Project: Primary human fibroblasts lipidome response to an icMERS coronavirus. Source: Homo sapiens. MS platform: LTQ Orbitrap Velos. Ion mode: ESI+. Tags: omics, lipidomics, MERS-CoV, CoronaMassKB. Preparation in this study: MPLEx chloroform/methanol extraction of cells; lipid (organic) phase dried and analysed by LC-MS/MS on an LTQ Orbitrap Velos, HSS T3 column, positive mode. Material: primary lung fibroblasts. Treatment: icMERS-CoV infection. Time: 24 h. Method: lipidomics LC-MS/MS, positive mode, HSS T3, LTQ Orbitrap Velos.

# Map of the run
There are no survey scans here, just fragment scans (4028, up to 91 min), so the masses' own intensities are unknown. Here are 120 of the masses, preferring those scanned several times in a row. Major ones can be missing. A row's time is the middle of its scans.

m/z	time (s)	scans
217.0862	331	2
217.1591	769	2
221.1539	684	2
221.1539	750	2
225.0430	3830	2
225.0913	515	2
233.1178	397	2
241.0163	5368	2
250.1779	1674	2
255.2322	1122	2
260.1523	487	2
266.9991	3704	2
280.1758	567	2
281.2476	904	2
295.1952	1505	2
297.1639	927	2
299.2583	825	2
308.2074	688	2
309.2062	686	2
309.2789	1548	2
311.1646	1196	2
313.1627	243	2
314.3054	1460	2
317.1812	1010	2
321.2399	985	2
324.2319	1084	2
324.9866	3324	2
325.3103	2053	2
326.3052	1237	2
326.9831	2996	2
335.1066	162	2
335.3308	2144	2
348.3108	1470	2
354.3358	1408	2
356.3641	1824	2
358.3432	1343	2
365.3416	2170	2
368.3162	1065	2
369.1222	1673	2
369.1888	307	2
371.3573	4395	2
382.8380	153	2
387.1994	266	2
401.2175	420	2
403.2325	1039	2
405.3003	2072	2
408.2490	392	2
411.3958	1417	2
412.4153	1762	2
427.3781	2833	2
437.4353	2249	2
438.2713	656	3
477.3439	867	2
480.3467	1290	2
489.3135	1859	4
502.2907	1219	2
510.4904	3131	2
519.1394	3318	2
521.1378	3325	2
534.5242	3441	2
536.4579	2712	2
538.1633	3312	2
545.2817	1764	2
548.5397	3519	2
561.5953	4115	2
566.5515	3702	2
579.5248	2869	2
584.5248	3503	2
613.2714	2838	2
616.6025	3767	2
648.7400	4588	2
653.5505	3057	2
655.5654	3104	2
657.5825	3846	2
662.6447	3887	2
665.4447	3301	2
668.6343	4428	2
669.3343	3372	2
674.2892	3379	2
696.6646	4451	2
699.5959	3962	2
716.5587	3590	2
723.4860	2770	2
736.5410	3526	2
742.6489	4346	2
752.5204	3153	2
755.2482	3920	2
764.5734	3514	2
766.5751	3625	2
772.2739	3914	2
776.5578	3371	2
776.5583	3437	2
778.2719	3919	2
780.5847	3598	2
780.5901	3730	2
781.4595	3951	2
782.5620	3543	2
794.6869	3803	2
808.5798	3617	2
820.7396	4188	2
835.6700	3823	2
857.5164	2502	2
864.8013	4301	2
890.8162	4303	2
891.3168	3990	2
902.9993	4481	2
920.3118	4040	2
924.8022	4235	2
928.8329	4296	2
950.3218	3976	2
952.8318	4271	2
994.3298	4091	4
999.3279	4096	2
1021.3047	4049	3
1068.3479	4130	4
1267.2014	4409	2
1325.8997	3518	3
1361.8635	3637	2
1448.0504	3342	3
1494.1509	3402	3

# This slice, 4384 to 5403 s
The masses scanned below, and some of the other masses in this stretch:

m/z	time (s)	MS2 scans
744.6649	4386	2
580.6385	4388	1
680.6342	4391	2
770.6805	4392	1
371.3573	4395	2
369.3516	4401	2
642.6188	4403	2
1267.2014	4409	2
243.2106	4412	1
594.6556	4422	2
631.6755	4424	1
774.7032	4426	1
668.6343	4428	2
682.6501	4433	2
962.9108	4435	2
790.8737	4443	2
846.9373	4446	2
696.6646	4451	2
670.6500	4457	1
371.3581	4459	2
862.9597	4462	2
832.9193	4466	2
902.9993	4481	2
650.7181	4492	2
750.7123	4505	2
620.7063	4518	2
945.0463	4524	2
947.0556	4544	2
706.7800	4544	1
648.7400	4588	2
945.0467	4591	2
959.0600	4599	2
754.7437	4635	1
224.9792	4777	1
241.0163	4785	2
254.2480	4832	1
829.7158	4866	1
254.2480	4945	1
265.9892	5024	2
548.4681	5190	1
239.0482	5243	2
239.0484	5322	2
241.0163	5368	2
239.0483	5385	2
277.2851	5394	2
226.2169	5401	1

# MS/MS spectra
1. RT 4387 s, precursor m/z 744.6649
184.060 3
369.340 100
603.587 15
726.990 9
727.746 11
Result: Ion formula probably C51H86NO2+. This scan alone may not settle the call.
Annotated peaks:
m/z 369.340 C26H43N+•
m/z 603.587 C44H75+

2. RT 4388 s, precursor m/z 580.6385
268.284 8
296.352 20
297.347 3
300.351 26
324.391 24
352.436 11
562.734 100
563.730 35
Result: Likely inorganic or metal-containing ion.

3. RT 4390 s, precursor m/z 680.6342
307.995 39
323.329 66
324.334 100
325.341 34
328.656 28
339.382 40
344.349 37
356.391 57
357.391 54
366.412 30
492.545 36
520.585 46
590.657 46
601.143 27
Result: Ion formula probably C46H82NO2+. This scan alone may not settle the call.

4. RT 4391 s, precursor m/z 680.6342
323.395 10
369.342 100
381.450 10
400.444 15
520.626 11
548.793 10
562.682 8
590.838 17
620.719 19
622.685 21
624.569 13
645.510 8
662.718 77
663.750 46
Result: Ion formula probably C46H82NO2+. This scan alone may not settle the call.

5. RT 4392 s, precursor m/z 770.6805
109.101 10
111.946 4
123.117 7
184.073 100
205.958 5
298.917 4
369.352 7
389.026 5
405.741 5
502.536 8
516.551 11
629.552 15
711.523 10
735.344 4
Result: Fragments with one fitting formula: 123.117 C9H15+, 109.101 C8H13+. No formula scored well. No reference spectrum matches.

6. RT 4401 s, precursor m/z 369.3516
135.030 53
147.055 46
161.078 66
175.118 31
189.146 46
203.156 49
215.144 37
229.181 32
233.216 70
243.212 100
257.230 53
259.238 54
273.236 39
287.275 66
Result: Ion formula probably C27H45+. Some main peaks are unassigned, so the spectrum may be mixed.

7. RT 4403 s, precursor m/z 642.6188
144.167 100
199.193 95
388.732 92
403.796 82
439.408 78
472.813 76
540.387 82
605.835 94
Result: Ion formula probably C43H80NO2+.

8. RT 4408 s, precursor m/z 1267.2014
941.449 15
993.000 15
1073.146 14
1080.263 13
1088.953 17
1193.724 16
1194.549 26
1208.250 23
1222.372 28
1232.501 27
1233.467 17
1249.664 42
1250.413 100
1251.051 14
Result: Ion formula probably C86H156NO4+. This ion alone may not settle the call. Some main peaks are unassigned, so the spectrum may be mixed.

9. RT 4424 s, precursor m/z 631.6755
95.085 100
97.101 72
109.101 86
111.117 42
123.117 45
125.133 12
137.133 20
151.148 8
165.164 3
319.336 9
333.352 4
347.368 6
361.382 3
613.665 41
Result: Ion C44H87O+, likely [M+H]+ of C44H86O; structure open.
Possible structures for C44H86O [M+H]+ (probability):
CCCCCCCCC=CCCCCCCCCCCCCC(O)CCCCCCCCCCCC=CCCCCCCCC (in silico) (8%)
CCCCCCCCC=CCCCCCCCCCCCCCC(=O)CCCCCCCCCCCCCCCCCCCC (in silico) (3%)
other (89%)
Annotated peaks:
m/z 95.085 C7H11+
m/z 97.101 C7H13+
m/z 109.101 C8H13+
m/z 111.117 C8H15+
m/z 123.117 C9H15+
m/z 125.133 C9H17+
m/z 137.133 C10H17+
m/z 151.148 C11H19+
m/z 319.336 C23H43+
m/z 347.368 C25H47+
m/z 613.665 C44H85+ (loss of H2O)

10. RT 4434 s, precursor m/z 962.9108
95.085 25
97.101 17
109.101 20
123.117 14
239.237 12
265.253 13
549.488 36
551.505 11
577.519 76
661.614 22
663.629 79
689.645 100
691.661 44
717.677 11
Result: [M+NH4]+ of TG 58:1, C61H116O6 (rule-based lipid annotation).
Annotated peaks:
m/z 95.085 C7H11+
m/z 97.101 C7H13+
m/z 109.101 C8H13+
m/z 123.117 C9H15+
m/z 239.237 C16H31O+
m/z 265.253 C18H33O+
m/z 549.488 C35H65O4+
m/z 551.505 C35H67O4+
m/z 577.519 C37H69O4+
m/z 661.614 C43H81O4+
m/z 663.629 C43H83O4+
m/z 689.645 C45H85O4+
m/z 691.661 C45H87O4+
m/z 717.677 C47H89O4+

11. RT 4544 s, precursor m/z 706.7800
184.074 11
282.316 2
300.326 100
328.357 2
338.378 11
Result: Candidate ion formulas, none certain: C48H100NO+, score 0.78. If C48H100NO+: assigned product ions: 338.378 C23H48N+, 300.326 C19H42NO+. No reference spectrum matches.

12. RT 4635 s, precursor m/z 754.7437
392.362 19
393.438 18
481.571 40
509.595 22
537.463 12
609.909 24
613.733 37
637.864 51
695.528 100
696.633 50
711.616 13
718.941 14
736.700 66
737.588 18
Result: Ion formula probably C51H96NO2+. Some main peaks are unassigned, so the spectrum may be mixed.

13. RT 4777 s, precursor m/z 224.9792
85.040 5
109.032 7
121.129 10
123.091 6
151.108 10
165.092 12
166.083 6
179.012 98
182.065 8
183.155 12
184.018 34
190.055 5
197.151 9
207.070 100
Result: No formula scored well. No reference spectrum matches.

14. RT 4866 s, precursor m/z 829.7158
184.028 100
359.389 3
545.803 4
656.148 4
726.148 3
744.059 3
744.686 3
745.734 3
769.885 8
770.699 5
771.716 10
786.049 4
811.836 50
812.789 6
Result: Tentatively the lipid SM 43:1;O2 (C48H97N2O6P, [M+H]+).
Annotated peaks:
m/z 184.028 C8H9O3P+•

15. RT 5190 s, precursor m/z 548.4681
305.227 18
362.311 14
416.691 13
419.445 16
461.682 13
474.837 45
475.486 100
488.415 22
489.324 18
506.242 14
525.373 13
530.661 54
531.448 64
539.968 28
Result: Ion formula probably C34H62NO4+. Some main peaks are unassigned, so the spectrum may be mixed.

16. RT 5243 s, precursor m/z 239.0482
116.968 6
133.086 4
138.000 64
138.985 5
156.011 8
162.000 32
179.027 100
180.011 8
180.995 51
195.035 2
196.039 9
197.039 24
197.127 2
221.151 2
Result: Level 4: C10H10N2O3S | [M+H]+.
Annotated peaks:
m/z 138.000 C6H4NOS+
m/z 156.011 C6H6NO2S+ (loss of C4H5NO)
m/z 179.027 C8H7N2OS+ (loss of C2H4O2)
m/z 180.011 C8H6NO2S+ (loss of C2H5NO)
m/z 180.995 C8H5O3S+ (loss of C2H6N2)
m/z 197.039 C8H9N2O2S+ (loss of C2H2O)

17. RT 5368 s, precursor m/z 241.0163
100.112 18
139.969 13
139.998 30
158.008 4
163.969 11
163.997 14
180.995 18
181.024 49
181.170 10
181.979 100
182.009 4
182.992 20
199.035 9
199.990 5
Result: Likely calcium adduct ion: CaC4H13N2O5S+.

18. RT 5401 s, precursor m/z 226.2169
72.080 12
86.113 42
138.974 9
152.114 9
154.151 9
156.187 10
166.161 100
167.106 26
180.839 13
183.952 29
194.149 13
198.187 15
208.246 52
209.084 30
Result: Mass differences fit C2H4 to 198.187. No formula scored well. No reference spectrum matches.

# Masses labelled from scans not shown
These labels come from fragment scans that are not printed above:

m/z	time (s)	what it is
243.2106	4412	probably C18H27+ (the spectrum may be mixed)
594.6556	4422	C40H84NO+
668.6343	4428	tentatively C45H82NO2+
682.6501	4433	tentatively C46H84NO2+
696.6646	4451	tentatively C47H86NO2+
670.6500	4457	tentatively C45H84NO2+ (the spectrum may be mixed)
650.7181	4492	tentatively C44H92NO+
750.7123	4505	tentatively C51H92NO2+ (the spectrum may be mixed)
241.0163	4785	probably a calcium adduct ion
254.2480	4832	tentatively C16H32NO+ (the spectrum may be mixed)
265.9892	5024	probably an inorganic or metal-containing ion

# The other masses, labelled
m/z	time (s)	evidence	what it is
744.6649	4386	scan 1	tentatively C51H86NO2+
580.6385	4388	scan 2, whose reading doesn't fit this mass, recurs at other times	not assigned (perhaps background, or a peak's tail)
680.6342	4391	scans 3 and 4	tentatively C46H82NO2+
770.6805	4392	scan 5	not assigned
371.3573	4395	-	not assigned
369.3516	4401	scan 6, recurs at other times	tentatively C27H45+ (the spectrum may be mixed) (perhaps background, or a peak's tail)
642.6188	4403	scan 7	tentatively C43H80NO2+
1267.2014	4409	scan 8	tentatively C86H156NO4+ (the spectrum may be mixed)
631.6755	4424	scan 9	probably C44H86O [M+H]+
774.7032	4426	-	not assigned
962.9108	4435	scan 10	TG 58:1, C61H116O6 [M+NH4]+
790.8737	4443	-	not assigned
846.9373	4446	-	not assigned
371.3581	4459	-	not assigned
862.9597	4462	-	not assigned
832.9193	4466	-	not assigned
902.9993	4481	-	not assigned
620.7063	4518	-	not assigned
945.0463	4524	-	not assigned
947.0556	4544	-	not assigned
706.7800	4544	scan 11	not assigned
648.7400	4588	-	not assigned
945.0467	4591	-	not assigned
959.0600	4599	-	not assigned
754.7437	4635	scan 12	tentatively C51H96NO2+ (the spectrum may be mixed)
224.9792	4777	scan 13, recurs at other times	not assigned (perhaps background, or a peak's tail)
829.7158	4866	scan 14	tentatively SM 43:1;O2, C48H97N2O6P [M+H]+
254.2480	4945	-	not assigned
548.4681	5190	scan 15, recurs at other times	tentatively C34H62NO4+ (the spectrum may be mixed) (perhaps background, or a peak's tail)
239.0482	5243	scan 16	probably C10H10N2O3S [M+H]+
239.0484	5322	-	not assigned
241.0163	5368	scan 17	probably a calcium adduct ion
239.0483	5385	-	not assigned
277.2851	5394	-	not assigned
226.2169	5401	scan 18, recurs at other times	not assigned (perhaps background, or a peak's tail)